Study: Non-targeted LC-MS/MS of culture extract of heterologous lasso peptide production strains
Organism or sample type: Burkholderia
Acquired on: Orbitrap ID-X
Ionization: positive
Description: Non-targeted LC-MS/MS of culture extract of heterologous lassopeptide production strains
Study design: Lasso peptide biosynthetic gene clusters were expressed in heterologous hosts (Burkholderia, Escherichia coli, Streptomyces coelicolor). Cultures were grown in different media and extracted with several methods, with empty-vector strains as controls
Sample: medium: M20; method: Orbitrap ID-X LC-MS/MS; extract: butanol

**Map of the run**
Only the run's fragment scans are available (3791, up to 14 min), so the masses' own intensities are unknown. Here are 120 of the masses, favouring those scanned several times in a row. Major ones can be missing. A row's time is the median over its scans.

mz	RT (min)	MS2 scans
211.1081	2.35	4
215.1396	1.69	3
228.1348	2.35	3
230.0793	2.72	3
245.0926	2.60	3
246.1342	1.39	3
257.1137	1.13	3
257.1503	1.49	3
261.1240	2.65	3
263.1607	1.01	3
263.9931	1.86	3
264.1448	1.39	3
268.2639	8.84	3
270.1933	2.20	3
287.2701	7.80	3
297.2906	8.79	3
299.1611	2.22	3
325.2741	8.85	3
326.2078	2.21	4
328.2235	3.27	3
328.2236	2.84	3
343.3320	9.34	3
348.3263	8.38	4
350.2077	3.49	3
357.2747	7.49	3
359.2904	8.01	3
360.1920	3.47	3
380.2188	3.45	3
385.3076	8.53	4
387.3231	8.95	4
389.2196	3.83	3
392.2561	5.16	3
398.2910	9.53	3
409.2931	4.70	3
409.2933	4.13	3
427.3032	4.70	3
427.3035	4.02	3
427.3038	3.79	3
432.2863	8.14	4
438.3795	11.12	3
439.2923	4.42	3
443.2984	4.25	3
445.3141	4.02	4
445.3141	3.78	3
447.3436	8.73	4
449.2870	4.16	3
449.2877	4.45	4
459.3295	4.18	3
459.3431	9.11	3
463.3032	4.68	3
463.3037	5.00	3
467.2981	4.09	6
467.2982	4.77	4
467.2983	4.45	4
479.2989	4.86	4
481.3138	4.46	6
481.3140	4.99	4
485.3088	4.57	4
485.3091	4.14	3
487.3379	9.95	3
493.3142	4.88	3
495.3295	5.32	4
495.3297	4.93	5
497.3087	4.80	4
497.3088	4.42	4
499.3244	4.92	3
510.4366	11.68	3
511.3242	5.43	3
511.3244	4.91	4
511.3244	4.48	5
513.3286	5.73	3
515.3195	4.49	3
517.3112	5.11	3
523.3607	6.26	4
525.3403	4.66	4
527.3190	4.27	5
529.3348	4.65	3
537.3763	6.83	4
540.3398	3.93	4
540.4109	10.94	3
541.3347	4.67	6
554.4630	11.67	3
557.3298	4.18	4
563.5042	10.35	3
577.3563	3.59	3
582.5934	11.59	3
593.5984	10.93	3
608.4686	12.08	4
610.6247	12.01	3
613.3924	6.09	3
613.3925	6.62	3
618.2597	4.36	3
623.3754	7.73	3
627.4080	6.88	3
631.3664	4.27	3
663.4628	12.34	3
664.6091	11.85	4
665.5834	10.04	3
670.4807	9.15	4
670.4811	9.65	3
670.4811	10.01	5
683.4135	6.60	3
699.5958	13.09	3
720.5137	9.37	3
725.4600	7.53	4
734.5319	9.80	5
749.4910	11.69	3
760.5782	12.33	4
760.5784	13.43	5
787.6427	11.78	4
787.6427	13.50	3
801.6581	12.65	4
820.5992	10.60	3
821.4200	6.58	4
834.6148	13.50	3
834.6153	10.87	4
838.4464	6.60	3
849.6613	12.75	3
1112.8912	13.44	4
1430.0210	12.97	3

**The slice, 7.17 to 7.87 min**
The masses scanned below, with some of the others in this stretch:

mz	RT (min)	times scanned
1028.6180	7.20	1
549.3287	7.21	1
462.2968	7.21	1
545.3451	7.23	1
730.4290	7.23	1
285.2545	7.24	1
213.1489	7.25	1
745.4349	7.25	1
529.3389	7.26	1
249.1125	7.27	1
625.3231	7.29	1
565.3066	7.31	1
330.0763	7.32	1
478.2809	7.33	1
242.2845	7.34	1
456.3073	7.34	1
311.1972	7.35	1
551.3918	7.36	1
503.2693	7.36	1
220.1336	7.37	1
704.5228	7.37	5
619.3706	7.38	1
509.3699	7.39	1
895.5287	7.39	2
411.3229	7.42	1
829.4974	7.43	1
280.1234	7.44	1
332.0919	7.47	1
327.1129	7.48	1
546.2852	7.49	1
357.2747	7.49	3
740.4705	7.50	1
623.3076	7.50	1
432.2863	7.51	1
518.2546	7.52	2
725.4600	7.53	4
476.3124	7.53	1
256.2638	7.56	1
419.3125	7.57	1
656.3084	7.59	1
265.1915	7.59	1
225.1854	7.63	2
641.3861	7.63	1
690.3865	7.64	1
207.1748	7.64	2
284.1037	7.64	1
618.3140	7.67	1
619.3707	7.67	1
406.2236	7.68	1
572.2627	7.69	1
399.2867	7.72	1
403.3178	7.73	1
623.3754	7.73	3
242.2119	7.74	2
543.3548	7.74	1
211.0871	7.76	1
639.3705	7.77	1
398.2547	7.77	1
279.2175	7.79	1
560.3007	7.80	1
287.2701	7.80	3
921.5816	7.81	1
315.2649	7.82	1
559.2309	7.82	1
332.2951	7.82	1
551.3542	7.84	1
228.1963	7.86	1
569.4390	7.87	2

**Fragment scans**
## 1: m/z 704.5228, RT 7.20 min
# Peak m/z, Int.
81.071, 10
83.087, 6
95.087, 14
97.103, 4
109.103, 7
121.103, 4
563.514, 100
Ion formula C38H75NO8P+; adduct and structure open. Confidence 0.91. Class: Glycerophospholipids.

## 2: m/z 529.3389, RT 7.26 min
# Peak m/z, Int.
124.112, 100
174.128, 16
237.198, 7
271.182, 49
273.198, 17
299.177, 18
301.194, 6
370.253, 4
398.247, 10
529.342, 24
Small ions: 174.128 C12H16N+, 124.112 C8H14N+.

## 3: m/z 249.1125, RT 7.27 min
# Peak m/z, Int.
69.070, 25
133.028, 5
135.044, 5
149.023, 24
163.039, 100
Ion C14H17O4+, likely [M+H]+ of C14H16O4; structure open. Confidence 0.73. Class: Benzene and substituted derivatives.
Chance of each structure for C14H16O4 [M+H]+:
C=C(C)CCOC(=O)c1ccccc1C(=O)OC, p=0.09
C=CCCCOC(=O)c1ccccc1C(=O)OC (in silico), p=0.04
not listed, p=0.87

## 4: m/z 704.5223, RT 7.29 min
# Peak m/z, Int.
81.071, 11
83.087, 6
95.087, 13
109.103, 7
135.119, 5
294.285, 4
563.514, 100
Ion formula C38H75NO8P+; adduct and structure open. Confidence 0.91. Class: Glycerophospholipids.

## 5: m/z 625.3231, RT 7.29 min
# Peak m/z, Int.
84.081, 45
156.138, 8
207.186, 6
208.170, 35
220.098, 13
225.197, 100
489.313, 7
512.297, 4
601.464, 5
Ion formula probably C33H45N4O8+. Confidence 0.53.

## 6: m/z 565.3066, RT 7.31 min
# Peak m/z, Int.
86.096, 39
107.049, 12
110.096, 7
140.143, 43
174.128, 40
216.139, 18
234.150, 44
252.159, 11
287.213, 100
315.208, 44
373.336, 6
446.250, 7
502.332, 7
Small ions: 174.128 C12H16N+, 140.143 C9H18N+, 110.096 C7H12N+, 107.049 C7H7O+, 86.096 C5H12N+. Ranked ion formulas (unconfirmed): C36H41N2O4+, score 0.27; C28H45N4O6S+, score 0.10.

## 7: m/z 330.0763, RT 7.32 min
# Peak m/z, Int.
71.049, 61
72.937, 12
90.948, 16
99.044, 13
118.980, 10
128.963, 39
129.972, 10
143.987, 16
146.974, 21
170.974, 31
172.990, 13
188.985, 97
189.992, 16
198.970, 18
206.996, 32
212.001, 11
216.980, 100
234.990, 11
Reads as iron adduct ion (FeC13H22O6+). Confidence 0.65.

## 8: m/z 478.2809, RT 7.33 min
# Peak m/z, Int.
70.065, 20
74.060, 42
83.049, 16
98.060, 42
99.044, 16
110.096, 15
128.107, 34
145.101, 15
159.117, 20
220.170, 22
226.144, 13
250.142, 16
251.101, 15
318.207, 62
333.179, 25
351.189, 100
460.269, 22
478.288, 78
Neutral losses: H2O to 460.269. Small ions: 159.117 C12H15+, 128.107 C7H14NO+, 98.060 C5H8NO+, 74.060 C3H8NO+, 70.065 C4H8N+.

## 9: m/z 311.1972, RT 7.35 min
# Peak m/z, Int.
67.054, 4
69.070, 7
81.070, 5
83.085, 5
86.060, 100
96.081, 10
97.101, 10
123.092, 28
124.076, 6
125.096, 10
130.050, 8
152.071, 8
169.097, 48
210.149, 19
Peaks explained: 169.097 C8H13N2O2+, 123.092 C7H11N2+, 86.060 C4H8NO+. Ion formula probably C16H27N2O4+. Confidence 0.82. Class: Carboxylic acids and derivatives.

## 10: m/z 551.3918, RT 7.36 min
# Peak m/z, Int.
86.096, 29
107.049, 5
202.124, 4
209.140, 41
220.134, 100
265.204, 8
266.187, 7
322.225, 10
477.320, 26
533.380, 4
Small ions: 86.096 C5H12N+.

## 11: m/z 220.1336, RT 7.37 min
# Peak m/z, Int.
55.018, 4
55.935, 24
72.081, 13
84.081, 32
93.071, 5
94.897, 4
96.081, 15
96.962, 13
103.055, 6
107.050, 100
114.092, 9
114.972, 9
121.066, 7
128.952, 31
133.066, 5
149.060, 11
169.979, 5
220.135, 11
Ion formula probably C13H18NO2+. May be an in-source fragment. Confidence 0.84.

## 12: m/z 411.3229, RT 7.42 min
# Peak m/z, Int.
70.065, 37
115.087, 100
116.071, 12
Ion C23H43N2O4+, likely [M+H]+ of C23H42N2O4; structure open. Confidence 0.81.

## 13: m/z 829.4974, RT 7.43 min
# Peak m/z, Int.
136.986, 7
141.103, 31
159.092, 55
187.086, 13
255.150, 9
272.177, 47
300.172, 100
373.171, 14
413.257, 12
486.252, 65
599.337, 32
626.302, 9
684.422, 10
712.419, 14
Small ions: 159.092 C10H11N2+, 141.103 C7H13N2O+.

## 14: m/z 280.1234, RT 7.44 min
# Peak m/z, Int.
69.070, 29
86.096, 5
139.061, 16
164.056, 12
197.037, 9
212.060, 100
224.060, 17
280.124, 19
Neutral losses: C4H8 to 224.060, C5H8 to 212.060. Peaks explained: 224.060 C8H10N5OS+, 212.060 C7H10N5OS+, 69.070 C5H9+. Ion formula probably C12H18N5OS+. Confidence 0.57.

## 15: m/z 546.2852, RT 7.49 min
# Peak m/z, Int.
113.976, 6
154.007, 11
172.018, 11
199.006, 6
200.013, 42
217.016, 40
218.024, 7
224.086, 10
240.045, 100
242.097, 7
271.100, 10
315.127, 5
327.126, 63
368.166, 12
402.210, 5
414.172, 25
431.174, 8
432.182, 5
Ranked ion formulas (unconfirmed): C25H44N3O8S+, score 0.23.

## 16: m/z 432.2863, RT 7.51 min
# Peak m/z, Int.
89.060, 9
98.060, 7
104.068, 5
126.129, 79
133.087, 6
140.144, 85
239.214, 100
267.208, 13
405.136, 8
Ion formula probably C24H38N3O4+. A better scan would help confirm this.

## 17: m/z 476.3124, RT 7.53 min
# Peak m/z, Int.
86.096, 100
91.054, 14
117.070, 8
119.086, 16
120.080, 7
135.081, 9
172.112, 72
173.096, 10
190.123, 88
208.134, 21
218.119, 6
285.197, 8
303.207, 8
Small ions: 172.112 C12H14N+, 135.081 C9H11O+, 119.086 C9H11+, 91.054 C7H7+, 86.096 C5H12N+. Ranked ion formulas (unconfirmed): C26H42N3O5+, score 0.56; C22H48NNaO6P+, score 0.41. If right, neutral C26H41N3O5, [M+H]+.

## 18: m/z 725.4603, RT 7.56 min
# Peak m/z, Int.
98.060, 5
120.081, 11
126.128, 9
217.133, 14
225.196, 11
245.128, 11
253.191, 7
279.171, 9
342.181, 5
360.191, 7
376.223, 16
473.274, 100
Small ions: 126.128 C8H16N+, 120.081 C8H10N+, 98.060 C5H8NO+. Ranked ion formulas (unconfirmed): C38H65N2O11+, score 0.21.

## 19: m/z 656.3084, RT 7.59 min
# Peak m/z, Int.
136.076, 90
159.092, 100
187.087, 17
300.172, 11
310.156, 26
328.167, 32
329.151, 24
Ion formula C36H42N5O7+; adduct and structure open. Confidence 0.99. Class: Polypeptides.

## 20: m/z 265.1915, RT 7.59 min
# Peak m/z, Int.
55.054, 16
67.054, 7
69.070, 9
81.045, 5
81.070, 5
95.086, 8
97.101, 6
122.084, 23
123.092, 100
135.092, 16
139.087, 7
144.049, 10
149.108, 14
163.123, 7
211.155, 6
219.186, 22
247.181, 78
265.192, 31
Peaks explained: 247.181 C15H23N2O+, 219.186 C14H23N2+, 135.092 C8H11N2+, 123.092 C7H11N2+. Ion formula C15H25N2O2+; adduct and structure open. Confidence 1.00.

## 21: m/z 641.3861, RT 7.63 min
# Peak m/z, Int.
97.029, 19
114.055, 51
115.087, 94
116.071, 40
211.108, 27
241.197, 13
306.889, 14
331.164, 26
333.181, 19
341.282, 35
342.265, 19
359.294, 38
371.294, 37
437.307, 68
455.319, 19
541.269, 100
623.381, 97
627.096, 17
Small ions: 116.071 C5H10NO2+, 115.087 C5H11N2O+, 114.055 C5H8NO2+, 97.029 C5H5O2+.

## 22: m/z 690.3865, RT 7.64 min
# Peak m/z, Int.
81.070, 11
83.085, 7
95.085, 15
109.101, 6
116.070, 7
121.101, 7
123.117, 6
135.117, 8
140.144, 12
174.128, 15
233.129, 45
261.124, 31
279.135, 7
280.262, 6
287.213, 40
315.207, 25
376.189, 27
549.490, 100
Small ions: 174.128 C12H16N+, 140.144 C9H18N+, 135.117 C10H15+, 95.085 C7H11+, 81.070 C6H9+.

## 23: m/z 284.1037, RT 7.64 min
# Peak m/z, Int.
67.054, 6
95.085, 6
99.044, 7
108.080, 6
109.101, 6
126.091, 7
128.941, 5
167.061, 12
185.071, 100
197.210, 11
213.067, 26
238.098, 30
Ion C15H14N3O3+, likely [M+H]+ of C15H13N3O3; structure open. Confidence 0.96.
Chance of each structure for C15H13N3O3 [M+H]+:
2-(9H-pyrido[3,4-b]indole-3-carbonylamino)propanoic acid, CC(NC(=O)c1cc2c(cn1)[nH]c1ccccc12)C(=O)O, p=0.29
CC(NC(=O)c1nccc2c1[nH]c1ccccc12)C(=O)O (in silico), p=0.15
not listed, p=0.56

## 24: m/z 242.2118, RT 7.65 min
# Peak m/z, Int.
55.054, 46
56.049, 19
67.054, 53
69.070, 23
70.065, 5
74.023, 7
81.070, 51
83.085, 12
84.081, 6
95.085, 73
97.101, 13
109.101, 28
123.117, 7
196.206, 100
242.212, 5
Fragment formulas: 196.206 C13H26N+, 95.085 C7H11+. Ion C14H28NO2+, likely [M+H]+ of C14H27NO2; structure open. Confidence 0.84.

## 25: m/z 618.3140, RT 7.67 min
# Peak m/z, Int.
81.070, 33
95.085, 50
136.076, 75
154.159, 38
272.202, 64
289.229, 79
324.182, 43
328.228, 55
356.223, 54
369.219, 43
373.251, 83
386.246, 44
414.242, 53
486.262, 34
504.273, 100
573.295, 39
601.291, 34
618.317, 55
Small ions: 154.159 C10H20N+, 136.076 C8H10NO+, 95.085 C7H11+, 81.070 C6H9+.

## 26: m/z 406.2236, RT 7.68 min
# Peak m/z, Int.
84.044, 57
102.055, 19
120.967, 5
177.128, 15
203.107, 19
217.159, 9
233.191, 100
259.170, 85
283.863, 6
Ion formula C22H32NO6+; adduct and structure open. Confidence 0.96.

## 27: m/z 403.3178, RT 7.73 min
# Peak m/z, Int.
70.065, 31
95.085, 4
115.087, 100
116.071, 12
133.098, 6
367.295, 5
Assigned ions: 133.098 C5H13N2O2+, 116.071 C5H10NO2+, 115.087 C5H11N2O+, 70.065 C4H8N+. Ion C21H43N2O5+, likely [M+H]+ of C21H42N2O5; structure open. Confidence 0.97. Class: Carboxylic acids and derivatives.
Chance of each structure for C21H42N2O5 [M+H]+:
CCCCCCCCCCCCCC(O)C(O)C(=O)NC(CCCN)C(=O)O (in silico), p=0.13
NCCCC(NC(=O)CC(O)CCCCCCCCCCCCCO)C(=O)O (in silico), p=0.07
not listed, p=0.80

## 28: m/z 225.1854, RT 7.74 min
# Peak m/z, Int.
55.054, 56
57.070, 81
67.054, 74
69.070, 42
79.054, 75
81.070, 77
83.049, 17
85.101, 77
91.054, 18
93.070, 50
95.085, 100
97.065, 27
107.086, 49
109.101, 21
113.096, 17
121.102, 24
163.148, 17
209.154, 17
Ion formula C14H25O2+; adduct and structure open. Confidence 0.98.

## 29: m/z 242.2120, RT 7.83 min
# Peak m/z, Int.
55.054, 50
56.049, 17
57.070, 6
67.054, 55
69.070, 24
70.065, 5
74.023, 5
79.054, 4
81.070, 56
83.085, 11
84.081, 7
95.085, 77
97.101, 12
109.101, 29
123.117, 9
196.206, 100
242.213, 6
Ion C14H28NO2+, likely [M+H]+ of C14H27NO2; structure open. Confidence 0.84.

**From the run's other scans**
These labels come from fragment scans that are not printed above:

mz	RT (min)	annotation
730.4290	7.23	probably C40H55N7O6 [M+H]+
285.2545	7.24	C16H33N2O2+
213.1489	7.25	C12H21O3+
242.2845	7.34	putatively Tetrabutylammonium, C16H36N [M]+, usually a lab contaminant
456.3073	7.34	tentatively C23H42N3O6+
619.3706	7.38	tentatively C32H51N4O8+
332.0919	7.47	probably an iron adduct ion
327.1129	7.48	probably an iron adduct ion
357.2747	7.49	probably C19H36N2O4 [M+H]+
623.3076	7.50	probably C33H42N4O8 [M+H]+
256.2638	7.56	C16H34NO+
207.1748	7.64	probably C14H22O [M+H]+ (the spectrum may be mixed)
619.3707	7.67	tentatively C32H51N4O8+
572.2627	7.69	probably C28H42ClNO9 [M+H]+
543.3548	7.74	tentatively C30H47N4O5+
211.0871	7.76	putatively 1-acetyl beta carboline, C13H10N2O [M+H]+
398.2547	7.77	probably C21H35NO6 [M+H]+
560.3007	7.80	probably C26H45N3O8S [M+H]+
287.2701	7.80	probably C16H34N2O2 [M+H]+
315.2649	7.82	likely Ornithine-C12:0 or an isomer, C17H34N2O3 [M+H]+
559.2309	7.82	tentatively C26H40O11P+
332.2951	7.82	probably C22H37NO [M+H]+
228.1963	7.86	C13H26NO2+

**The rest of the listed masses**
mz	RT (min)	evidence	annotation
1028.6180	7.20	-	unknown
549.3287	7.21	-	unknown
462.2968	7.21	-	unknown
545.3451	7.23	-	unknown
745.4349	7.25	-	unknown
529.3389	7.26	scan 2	unknown
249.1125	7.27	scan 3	probably C14H16O4 [M+H]+
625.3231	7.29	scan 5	tentatively C33H45N4O8+
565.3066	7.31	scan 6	unknown
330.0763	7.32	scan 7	probably an iron adduct ion
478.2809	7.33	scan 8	unknown
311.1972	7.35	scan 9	tentatively C16H27N2O4+
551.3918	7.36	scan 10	unknown
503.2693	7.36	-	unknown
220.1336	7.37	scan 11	tentatively C13H18NO2+
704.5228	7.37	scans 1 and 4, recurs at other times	C38H75NO8P+ (perhaps background, or a peak's tail)
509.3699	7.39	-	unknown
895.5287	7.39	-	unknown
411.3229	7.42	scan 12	probably C23H42N2O4 [M+H]+
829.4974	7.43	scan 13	unknown
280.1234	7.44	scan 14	tentatively C12H18N5OS+
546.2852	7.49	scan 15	unknown
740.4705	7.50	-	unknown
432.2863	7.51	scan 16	tentatively C24H38N3O4+
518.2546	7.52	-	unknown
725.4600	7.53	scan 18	unknown
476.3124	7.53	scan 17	unknown
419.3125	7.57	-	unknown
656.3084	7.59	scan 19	C36H42N5O7+
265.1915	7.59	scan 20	C15H25N2O2+
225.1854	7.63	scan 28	C14H25O2+
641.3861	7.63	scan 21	unknown
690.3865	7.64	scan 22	unknown
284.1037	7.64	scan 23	probably C15H13N3O3 [M+H]+
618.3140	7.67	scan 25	unknown
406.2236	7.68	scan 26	C22H32NO6+
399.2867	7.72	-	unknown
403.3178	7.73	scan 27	probably C21H42N2O5 [M+H]+
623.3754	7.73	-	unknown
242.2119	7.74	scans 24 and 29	probably C14H27NO2 [M+H]+
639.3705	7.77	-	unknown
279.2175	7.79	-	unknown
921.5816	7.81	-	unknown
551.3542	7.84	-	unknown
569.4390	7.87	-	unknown